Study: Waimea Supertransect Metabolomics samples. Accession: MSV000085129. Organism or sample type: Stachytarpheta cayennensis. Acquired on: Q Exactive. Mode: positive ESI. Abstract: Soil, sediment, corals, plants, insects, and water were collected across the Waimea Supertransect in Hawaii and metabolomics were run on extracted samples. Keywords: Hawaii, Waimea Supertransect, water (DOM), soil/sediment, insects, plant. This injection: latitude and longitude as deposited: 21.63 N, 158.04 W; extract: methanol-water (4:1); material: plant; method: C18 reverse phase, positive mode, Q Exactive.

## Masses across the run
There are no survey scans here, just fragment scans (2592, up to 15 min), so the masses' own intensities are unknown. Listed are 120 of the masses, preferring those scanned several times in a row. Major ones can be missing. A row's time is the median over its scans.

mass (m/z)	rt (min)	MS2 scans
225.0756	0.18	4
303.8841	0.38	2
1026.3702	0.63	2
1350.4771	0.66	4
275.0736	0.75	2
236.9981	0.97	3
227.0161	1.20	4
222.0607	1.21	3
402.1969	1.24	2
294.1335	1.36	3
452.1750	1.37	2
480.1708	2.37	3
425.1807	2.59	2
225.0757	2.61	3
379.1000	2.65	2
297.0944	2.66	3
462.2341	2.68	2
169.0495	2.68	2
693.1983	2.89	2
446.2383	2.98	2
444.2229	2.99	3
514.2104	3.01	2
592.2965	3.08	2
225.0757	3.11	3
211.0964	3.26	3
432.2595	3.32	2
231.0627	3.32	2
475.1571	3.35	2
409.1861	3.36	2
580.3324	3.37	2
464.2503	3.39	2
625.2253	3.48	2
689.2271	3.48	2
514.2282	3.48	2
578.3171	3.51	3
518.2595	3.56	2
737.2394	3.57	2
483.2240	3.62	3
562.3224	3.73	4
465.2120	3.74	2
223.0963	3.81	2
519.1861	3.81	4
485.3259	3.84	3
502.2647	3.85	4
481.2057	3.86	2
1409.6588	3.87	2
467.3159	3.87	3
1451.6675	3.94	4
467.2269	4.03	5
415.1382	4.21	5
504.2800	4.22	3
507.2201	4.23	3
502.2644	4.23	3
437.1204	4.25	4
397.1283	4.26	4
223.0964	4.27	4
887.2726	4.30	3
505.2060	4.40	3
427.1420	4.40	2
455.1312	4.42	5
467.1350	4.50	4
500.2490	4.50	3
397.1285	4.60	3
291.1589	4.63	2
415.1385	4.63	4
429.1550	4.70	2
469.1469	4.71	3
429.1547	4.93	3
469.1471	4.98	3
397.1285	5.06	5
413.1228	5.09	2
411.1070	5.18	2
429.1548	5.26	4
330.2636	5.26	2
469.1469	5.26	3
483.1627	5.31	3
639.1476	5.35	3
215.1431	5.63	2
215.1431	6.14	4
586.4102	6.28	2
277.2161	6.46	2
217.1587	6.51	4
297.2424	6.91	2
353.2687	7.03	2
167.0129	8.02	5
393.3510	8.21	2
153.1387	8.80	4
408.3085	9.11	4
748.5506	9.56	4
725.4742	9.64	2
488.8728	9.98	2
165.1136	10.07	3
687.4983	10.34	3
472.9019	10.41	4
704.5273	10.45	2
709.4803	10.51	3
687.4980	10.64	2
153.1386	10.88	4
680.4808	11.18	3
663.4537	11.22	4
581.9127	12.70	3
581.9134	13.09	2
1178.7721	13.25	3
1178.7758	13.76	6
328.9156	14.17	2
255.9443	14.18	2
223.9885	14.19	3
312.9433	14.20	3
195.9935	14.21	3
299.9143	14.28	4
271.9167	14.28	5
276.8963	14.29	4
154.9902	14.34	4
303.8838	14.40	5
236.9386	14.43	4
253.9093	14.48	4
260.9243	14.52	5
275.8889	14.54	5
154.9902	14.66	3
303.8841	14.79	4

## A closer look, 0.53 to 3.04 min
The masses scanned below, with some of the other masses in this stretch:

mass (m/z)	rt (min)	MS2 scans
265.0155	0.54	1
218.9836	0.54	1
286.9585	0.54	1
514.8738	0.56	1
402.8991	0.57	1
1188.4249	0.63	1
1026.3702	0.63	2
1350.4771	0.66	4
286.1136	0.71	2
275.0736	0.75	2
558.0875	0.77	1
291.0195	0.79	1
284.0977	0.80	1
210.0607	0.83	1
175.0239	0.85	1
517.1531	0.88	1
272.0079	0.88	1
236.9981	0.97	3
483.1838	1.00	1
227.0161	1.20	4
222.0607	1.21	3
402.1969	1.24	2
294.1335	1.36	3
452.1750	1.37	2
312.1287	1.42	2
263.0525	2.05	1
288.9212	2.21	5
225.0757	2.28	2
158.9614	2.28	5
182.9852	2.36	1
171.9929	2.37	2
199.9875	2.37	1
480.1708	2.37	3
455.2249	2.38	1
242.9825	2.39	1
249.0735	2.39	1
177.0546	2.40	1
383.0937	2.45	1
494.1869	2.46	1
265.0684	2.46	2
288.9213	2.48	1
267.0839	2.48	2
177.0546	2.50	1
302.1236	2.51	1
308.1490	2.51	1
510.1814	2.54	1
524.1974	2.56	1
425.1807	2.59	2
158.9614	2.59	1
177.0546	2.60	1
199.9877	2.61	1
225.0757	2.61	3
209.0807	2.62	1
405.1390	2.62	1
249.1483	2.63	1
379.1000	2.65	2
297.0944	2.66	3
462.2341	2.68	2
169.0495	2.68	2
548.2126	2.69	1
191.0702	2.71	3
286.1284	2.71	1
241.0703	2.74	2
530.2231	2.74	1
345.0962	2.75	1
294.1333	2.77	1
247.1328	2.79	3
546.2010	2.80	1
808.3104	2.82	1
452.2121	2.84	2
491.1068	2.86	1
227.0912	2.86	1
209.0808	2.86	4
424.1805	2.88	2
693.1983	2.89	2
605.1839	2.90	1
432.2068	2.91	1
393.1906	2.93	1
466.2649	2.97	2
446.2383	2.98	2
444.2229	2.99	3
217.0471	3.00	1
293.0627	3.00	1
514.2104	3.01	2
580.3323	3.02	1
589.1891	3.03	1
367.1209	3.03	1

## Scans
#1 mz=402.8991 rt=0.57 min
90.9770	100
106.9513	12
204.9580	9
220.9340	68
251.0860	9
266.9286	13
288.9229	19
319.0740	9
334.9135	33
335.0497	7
Likely inorganic or metal-containing ion. (p = 0.80)

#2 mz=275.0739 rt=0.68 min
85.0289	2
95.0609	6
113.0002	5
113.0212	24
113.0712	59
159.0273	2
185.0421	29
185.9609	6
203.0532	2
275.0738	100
C9H16NaO8+; most likely C9H16O8 as [M+Na]+. No structure assigned.

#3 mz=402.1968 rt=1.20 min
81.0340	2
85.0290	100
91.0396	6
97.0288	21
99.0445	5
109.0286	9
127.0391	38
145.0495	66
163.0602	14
[M+NH4]+ of C15H28O11; a weak lead is CCCOC1OC(CO)C(OC2OC(CO)C(O)C(O)C2O)C(O)C1O or something close to it. (p = 0.52). Likely class: Organooxygen compounds.
Fragment ions:
  m/z 85.0290 C4H5O2+
  m/z 91.0396 C3H7O3+
  m/z 97.0288 C5H5O2+
  m/z 99.0445 C5H7O2+
  m/z 109.0286 C6H5O2+
  m/z 127.0391 C6H7O3+
  m/z 145.0495 C6H9O4+
  m/z 163.0602 C6H11O5+
Structure candidates for C15H28O11 [M+NH4]+, most likely first:
  CCCOC1OC(CO)C(OC2OC(CO)C(O)C(O)C2O)C(O)C1O: 0.12
  CCCOC1OC(COC2OC(CO)C(O)C(O)C2O)C(O)C(O)C1O: 0.11
  something else: 0.77

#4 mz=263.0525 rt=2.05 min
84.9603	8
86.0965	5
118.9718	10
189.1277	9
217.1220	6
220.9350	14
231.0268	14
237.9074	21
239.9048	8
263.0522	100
Likely inorganic or metal-containing ion. (p = 0.80)

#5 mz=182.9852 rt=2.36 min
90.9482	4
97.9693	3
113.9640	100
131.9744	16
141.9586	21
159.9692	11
Likely inorganic or metal-containing ion. (p = 0.80)

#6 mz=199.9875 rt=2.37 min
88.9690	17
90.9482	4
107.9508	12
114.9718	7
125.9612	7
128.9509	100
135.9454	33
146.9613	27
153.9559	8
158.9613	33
Likely inorganic or metal-containing ion. (p = 0.80)

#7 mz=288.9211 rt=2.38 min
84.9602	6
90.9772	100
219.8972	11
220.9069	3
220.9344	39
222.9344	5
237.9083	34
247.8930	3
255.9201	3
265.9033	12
Likely inorganic or metal-containing ion. (p = 0.80)

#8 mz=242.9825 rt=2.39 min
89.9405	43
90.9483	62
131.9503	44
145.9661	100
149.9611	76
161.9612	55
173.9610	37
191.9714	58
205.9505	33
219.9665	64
Likely inorganic or metal-containing ion. (p = 0.80)

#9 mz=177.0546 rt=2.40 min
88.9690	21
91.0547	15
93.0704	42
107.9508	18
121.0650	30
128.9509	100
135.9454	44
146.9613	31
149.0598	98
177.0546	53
Ion formula probably C10H9O3+. Much of the strong signal is not assigned to this ion.

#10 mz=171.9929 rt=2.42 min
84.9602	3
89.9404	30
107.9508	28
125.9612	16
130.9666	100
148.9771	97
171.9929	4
Likely inorganic or metal-containing ion. (p = 0.80)

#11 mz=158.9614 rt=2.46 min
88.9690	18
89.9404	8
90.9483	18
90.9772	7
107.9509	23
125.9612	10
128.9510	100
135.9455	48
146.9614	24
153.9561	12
Likely salt cluster ion. (p = 0.80)

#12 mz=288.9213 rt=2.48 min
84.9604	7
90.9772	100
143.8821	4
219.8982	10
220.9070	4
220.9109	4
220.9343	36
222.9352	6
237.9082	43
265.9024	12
Likely inorganic or metal-containing ion. (p = 0.80)

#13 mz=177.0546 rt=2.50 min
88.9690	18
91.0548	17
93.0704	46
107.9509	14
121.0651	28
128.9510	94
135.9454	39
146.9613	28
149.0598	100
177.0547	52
Ion formula probably C10H9O3+.

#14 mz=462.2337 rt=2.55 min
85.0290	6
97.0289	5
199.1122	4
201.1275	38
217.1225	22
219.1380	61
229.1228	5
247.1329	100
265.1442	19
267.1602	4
C21H36NO10+; most likely C21H32O10 as [M+NH4]+. No structure assigned. (p = 0.99).
Fragment ions:
  m/z 85.0290 C4H5O2+
  m/z 97.0289 C5H5O2+
  m/z 201.1275 C14H17O+
  m/z 217.1225 C14H17O2+
  m/z 219.1380 C14H19O2+
  m/z 229.1228 C15H17O2+
  m/z 247.1329 C15H19O3+
  m/z 265.1442 C15H21O4+

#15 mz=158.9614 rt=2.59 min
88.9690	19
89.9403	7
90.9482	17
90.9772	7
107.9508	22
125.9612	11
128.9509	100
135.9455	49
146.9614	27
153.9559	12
Likely salt cluster ion. (p = 0.80)

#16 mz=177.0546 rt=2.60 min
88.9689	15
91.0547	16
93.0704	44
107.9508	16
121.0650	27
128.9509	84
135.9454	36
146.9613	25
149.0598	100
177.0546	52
Ion formula probably C10H9O3+. (p = 0.72).
Fragment ions:
  m/z 91.0547 C7H7+
  m/z 93.0704 C7H9+
  m/z 121.0650 C8H9O+
  m/z 149.0598 C9H9O2+
  m/z 177.0546 C10H9O3+ (precursor)

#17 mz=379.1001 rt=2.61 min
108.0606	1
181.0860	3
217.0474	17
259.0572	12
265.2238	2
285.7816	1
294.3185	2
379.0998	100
C16H20NaO9+; most likely C16H20O9 as [M+Na]+. No structure assigned. (p = 0.70).
Fragment ions:
  m/z 181.0860 C10H13O3+
  m/z 217.0474 C10H10NaO4+
  m/z 259.0572 C12H12NaO5+
  m/z 379.0998 C16H20NaO9+ (precursor)
Structure candidates for C16H20O9 [M+Na]+, most likely first:
  Gentiopicroside, C=CC1C2=CCOC(=O)C2=COC1OC1OC(CO)C(O)C(O)C1O: 0.32
  Di-O-methylbergenin, COc1cc2c(c(OC)c1OC)C1OC(CO)C(O)C(O)C1OC2=O: 0.04
  something else: 0.64

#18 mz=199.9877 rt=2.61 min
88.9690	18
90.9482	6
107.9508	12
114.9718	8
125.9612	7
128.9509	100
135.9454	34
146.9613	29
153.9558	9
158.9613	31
Likely inorganic or metal-containing ion. (p = 0.80)

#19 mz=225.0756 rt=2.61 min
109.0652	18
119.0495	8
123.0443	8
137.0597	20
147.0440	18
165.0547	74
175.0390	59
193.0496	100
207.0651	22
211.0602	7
Ion formula C11H13O5+; adduct and structure open. (p = 1.00).
Fragment ions:
  m/z 109.0652 C7H9O+
  m/z 119.0495 C8H7O+
  m/z 123.0443 C7H7O2+
  m/z 137.0597 C8H9O2+
  m/z 147.0440 C9H7O2+
  m/z 165.0547 C9H9O3+
  m/z 175.0390 C10H7O3+
  m/z 193.0496 C10H9O4+
  m/z 207.0651 C11H11O4+
  m/z 211.0602 C10H11O5+

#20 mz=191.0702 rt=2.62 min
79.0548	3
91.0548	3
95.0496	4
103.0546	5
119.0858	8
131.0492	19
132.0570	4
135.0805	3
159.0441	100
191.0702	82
Level 3: related to the [M+H-H2O]+ ion of Sinapyl alcohol, COc1cc(C=CCO)cc(OC)c1O, with -H2 (-2.0157 Da). Ion formula C11H11O3+. The formula is firmer than the structure.
Fragment ions:
  m/z 79.0548 C6H7+
  m/z 91.0548 C7H7+
  m/z 95.0496 C6H7O+
  m/z 103.0546 C8H7+
  m/z 119.0858 C9H11+
  m/z 131.0492 C9H7O+
  m/z 135.0805 C9H11O+
  m/z 159.0441 C10H7O2+
  m/z 191.0702 C11H11O3+ (precursor)

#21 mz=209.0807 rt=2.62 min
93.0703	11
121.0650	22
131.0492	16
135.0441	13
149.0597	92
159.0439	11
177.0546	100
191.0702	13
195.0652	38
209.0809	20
Ion formula C11H13O4+; adduct and structure open. (p = 1.00).
Fragment ions:
  m/z 93.0703 C7H9+
  m/z 121.0650 C8H9O+
  m/z 131.0492 C9H7O+
  m/z 135.0441 C8H7O2+
  m/z 149.0597 C9H9O2+
  m/z 159.0439 C10H7O2+
  m/z 177.0546 C10H9O3+
  m/z 191.0702 C11H11O3+
  m/z 195.0652 C10H11O4+
  m/z 209.0809 C11H13O4+ (precursor)

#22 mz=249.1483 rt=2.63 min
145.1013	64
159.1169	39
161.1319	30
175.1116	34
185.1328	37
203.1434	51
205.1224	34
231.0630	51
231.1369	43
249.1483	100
Ion formula C15H21O3+; adduct and structure open. (p = 1.00).
Fragment ions:
  m/z 145.1013 C11H13+
  m/z 159.1169 C12H15+
  m/z 161.1319 C12H17+
  m/z 175.1116 C12H15O+
  m/z 185.1328 C14H17+
  m/z 203.1434 C14H19O+
  m/z 205.1224 C13H17O2+
  m/z 249.1483 C15H21O3+ (precursor)

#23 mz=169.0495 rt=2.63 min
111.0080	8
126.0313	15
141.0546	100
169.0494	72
[M+H]+ of C8H8O4; best candidate, uncertain: 2,6-Dimethoxyquinone, COC1=CC(=O)C=C(OC)C1=O. (p = 0.51).
Fragment ions:
  m/z 111.0080 C5H3O3+
  m/z 126.0313 C6H6O3+•
  m/z 141.0546 C7H9O3+
  m/z 169.0494 C8H9O4+ (precursor)
Structure candidates for C8H8O4 [M+H]+, most likely first:
  2,6-Dimethoxyquinone, COC1=CC(=O)C=C(OC)C1=O: 0.51
  3-methoxy-6-methylcyclohex-5-ene-1,2,4-trione, COC1C(=O)C=C(C)C(=O)C1=O: 0.06
  something else: 0.43

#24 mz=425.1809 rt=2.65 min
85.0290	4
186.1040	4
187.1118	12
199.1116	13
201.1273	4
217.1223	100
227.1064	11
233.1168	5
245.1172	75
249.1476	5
C21H29O9+; most likely C21H28O9 as [M+H]+. No structure assigned. (p = 0.90).
Fragment ions:
  m/z 85.0290 C4H5O2+
  m/z 187.1118 C13H15O+
  m/z 199.1116 C14H15O+
  m/z 217.1223 C14H17O2+
  m/z 227.1064 C15H15O2+
  m/z 233.1168 C14H17O3+
  m/z 245.1172 C15H17O3+

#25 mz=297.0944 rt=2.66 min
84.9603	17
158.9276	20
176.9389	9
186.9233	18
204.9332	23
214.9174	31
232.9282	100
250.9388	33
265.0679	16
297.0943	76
C12H18NaO7+; most likely C12H18O7 as [M+Na]+. No structure assigned. Much of the strong signal is not assigned to this ion.

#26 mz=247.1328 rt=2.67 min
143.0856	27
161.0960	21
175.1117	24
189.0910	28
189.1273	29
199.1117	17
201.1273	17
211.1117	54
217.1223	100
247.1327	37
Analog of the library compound (CC1C(=O)OC2C1CCC1(C)C(=O)C(=O)C(O)C(C)C21); mass difference -34.0055, -H2O2. Ion C15H19O3+, neutral C15H18O3. The link is tentative.
Fragment ions:
  m/z 143.0856 C11H11+
  m/z 161.0960 C11H13O+
  m/z 175.1117 C12H15O+
  m/z 189.0910 C12H13O2+
  m/z 189.1273 C13H17O+
  m/z 199.1117 C14H15O+
  m/z 201.1273 C14H17O+
  m/z 211.1117 C15H15O+
  m/z 217.1223 C14H17O2+
  m/z 247.1327 C15H19O3+ (precursor)

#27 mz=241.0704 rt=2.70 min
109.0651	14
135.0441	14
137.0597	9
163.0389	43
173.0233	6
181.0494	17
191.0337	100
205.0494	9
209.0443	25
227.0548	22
Ion formula C11H13O6+; adduct and structure open. (p = 1.00).
Fragment ions:
  m/z 109.0651 C7H9O+
  m/z 135.0441 C8H7O2+
  m/z 137.0597 C8H9O2+
  m/z 163.0389 C9H7O3+
  m/z 181.0494 C9H9O4+
  m/z 191.0337 C10H7O4+
  m/z 205.0494 C11H9O4+
  m/z 209.0443 C10H9O5+
  m/z 227.0548 C10H11O6+

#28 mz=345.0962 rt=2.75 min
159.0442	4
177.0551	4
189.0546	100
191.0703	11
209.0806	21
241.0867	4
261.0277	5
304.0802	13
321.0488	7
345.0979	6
Ion formula probably C18H17O7+. (p = 0.71).
Fragment ions:
  m/z 177.0551 C10H9O3+
  m/z 189.0546 C11H9O3+
  m/z 191.0703 C11H11O3+
  m/z 209.0806 C11H13O4+
  m/z 345.0979 C18H17O7+ (precursor)

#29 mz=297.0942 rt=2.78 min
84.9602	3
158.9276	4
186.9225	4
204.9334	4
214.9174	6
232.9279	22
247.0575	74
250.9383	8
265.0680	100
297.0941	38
Ion formula probably C12H18NaO7+. (p = 0.79).
Fragment ions:
  m/z 265.0680 C11H14NaO6+
  m/z 297.0941 C12H18NaO7+ (precursor)

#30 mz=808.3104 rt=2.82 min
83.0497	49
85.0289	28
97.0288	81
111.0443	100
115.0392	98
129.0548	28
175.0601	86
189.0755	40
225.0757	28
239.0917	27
Ion formula probably C31H54NO23+. (p = 0.70).
Fragment ions:
  m/z 83.0497 C5H7O+
  m/z 85.0289 C4H5O2+
  m/z 97.0288 C5H5O2+
  m/z 111.0443 C6H7O2+
  m/z 115.0392 C5H7O3+
  m/z 129.0548 C6H9O3+
  m/z 175.0601 C7H11O5+
  m/z 189.0755 C8H13O5+
  m/z 225.0757 C11H13O5+
  m/z 239.0917 C12H15O5+

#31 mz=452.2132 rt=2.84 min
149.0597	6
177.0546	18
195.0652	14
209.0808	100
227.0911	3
[M+NH4]+ of C19H30O11; a weak lead is 7-O-Ethylmorroniside, CCOC1CC2C(C(=O)OC)=COC(OC3OC(CO)C(O)C(O)C3O)C2C(C)O1 or something close to it. (p = 0.51). Likely class: Prenol lipids.
Fragment ions:
  m/z 149.0597 C9H9O2+
  m/z 177.0546 C10H9O3+
  m/z 195.0652 C10H11O4+
  m/z 209.0808 C11H13O4+
Structure candidates for C19H30O11 [M+NH4]+, most likely first:
  7-O-Ethylmorroniside, CCOC1CC2C(C(=O)OC)=COC(OC3OC(CO)C(O)C(O)C3O)C2C(C)O1: 0.36
  Secologanin dimethyl acetal, C=CC1C(OC2OC(CO)C(O)C(O)C2O)OC=C(C(=O)OC)C1CC(OC)OC: 0.04
  CCOC1CC(C)(O)C2C(OC3OC(CO)C(O)C(O)C3O)OC=C(C(=O)OC)C12 (in silico): 0.04
  CCOC1(C)CC(O)C2C(C(=O)OC)=COC(OC3OC(CO)C(O)C(O)C3O)C21 (in silico): 0.03
  something else: 0.53

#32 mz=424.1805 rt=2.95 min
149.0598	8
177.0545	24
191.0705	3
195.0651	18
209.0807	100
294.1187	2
C17H30NO11+; most likely C17H26O11 as [M+NH4]+. No structure assigned. (p = 0.99). Likely class: Prenol lipids.
Fragment ions:
  m/z 149.0598 C9H9O2+
  m/z 177.0545 C10H9O3+
  m/z 195.0651 C10H11O4+
  m/z 209.0807 C11H13O4+
Structure candidates for C17H26O11 [M+NH4]+, most likely first:
  Ipolamiide, COC(=O)C1=COC(OC2OC(CO)C(O)C(O)C2O)C2C(C)(O)CCC12O: 0.29
  5,9-epi-penstemoside, COC(=O)C1=COC(OC2OC(CO)C(O)C(O)C2O)C2C(C)CC(O)C12O: 0.06
  Shanzhiside methyl ester, COC(=O)C1=COC(OC2OC(CO)C(O)C(O)C2O)C2C1C(O)CC2(C)O: 0.06
  something else: 0.59

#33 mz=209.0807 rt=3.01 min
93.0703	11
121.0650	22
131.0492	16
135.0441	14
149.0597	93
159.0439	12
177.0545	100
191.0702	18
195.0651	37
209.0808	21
Ion formula C11H13O4+; adduct and structure open. (p = 1.00).
Fragment ions:
  m/z 93.0703 C7H9+
  m/z 121.0650 C8H9O+
  m/z 131.0492 C9H7O+
  m/z 135.0441 C8H7O2+
  m/z 149.0597 C9H9O2+
  m/z 159.0439 C10H7O2+
  m/z 177.0545 C10H9O3+
  m/z 191.0702 C11H11O3+
  m/z 195.0651 C10H11O4+
  m/z 209.0808 C11H13O4+ (precursor)

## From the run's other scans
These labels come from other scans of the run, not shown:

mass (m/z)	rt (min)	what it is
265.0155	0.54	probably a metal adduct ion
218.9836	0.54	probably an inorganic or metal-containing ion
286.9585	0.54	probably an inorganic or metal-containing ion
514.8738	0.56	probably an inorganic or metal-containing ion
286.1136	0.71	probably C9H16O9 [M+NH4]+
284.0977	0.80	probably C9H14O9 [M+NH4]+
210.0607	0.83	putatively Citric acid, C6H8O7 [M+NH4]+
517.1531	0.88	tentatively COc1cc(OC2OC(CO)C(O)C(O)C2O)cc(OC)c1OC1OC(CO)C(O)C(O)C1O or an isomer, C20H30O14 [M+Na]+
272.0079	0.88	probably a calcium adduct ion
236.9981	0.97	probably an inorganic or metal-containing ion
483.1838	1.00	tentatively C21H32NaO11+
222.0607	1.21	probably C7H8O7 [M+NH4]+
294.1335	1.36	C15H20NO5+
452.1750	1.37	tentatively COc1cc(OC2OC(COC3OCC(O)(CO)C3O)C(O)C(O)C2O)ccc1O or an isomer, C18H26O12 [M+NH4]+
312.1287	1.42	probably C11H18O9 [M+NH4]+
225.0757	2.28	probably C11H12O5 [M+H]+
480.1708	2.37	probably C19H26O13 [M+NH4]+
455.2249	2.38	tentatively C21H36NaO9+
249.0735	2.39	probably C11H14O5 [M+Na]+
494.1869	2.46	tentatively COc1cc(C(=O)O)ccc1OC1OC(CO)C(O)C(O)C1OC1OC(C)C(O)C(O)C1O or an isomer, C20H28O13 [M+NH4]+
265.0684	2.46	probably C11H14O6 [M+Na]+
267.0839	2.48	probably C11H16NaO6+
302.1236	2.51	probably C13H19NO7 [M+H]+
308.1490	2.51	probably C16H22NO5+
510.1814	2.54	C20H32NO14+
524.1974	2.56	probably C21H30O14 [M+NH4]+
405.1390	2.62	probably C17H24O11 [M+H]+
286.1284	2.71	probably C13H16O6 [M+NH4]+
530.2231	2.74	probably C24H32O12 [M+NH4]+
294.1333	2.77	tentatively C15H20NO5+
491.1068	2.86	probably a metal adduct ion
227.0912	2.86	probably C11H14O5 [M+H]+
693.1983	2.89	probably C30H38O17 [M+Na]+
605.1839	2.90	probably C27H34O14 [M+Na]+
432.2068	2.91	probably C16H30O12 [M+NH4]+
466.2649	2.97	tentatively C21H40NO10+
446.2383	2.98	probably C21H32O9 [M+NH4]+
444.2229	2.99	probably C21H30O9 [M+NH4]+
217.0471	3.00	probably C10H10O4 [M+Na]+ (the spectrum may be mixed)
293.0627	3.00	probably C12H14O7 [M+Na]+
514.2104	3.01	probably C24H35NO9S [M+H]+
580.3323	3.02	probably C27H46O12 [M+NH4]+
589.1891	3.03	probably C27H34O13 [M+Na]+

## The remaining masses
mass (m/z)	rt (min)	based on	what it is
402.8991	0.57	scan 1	probably an inorganic or metal-containing ion
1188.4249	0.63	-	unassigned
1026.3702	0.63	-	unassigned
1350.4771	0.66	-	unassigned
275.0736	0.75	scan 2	probably C9H16O8 [M+Na]+
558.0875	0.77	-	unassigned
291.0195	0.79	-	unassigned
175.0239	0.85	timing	probably [M+H-H2O]+ of the molecule that gives 210.0607 (putatively Citric acid)
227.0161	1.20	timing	probably [M+Na]+ of the molecule that gives 222.0607 (C7H8O7)
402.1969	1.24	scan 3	tentatively CCCOC1OC(CO)C(OC2OC(CO)C(O)C(O)C2O)C(O)C1O or an isomer, C15H28O11 [M+NH4]+
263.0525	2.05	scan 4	probably an inorganic or metal-containing ion
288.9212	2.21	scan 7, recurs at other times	probably an inorganic or metal-containing ion (perhaps background, or a peak's tail)
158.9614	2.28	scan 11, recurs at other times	probably a salt cluster ion (perhaps background, or a peak's tail)
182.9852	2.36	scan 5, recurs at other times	probably an inorganic or metal-containing ion (perhaps background, or a peak's tail)
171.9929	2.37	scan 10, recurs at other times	probably an inorganic or metal-containing ion (perhaps background, or a peak's tail)
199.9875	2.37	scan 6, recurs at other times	probably an inorganic or metal-containing ion (perhaps background, or a peak's tail)
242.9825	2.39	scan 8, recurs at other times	probably an inorganic or metal-containing ion (perhaps background, or a peak's tail)
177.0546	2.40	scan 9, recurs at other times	tentatively C10H9O3+ (the spectrum may be mixed) (perhaps background, or a peak's tail)
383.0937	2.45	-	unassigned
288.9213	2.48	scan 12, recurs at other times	probably an inorganic or metal-containing ion (perhaps background, or a peak's tail)
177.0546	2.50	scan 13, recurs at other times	tentatively C10H9O3+ (perhaps background, or a peak's tail)
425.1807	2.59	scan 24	probably C21H28O9 [M+H]+
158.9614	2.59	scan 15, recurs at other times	probably a salt cluster ion (perhaps background, or a peak's tail)
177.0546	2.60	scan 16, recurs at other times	tentatively C10H9O3+ (perhaps background, or a peak's tail)
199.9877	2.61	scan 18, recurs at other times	probably an inorganic or metal-containing ion (perhaps background, or a peak's tail)
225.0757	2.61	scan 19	C11H13O5+
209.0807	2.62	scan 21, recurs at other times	C11H13O4+ (perhaps background, or a peak's tail)
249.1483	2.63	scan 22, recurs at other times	C15H21O3+ (perhaps background, or a peak's tail)
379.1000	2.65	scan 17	probably C16H20O9 [M+Na]+
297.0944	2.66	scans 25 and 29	probably C12H18O7 [M+Na]+ (the spectrum may be mixed)
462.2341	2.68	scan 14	probably C21H32O10 [M+NH4]+
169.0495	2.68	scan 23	tentatively 2,6-Dimethoxyquinone, C8H8O4 [M+H]+
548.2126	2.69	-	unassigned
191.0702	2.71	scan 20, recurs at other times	C11H11O3+ (perhaps background, or a peak's tail)
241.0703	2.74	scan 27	C11H13O6+
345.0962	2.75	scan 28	tentatively C18H17O7+
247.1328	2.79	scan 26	C15H19O3+
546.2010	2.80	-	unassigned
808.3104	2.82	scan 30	tentatively C31H54NO23+
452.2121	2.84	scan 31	tentatively 7-O-Ethylmorroniside or an isomer, C19H30O11 [M+NH4]+
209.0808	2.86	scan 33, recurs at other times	C11H13O4+ (perhaps background, or a peak's tail)
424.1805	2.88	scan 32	probably C17H26O11 [M+NH4]+
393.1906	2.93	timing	probably [M+H-2H2O]+ of the molecule that gives 446.2383 (C21H32O9)
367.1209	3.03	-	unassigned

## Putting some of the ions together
- At 0.83 min, 2 masses probably come from one molecule, putatively Citric acid (C6H8O7): 210.0607 [M+NH4]+ and 175.0239 [M+H-H2O]+.
- At 1.21 min, 2 masses probably come from one molecule, C7H8O7: 222.0607 [M+NH4]+ and 227.0161 [M+Na]+.
- At 2.98 min, 2 masses probably come from one molecule, C21H32O9: 446.2383 [M+NH4]+ and 393.1906 [M+H-2H2O]+.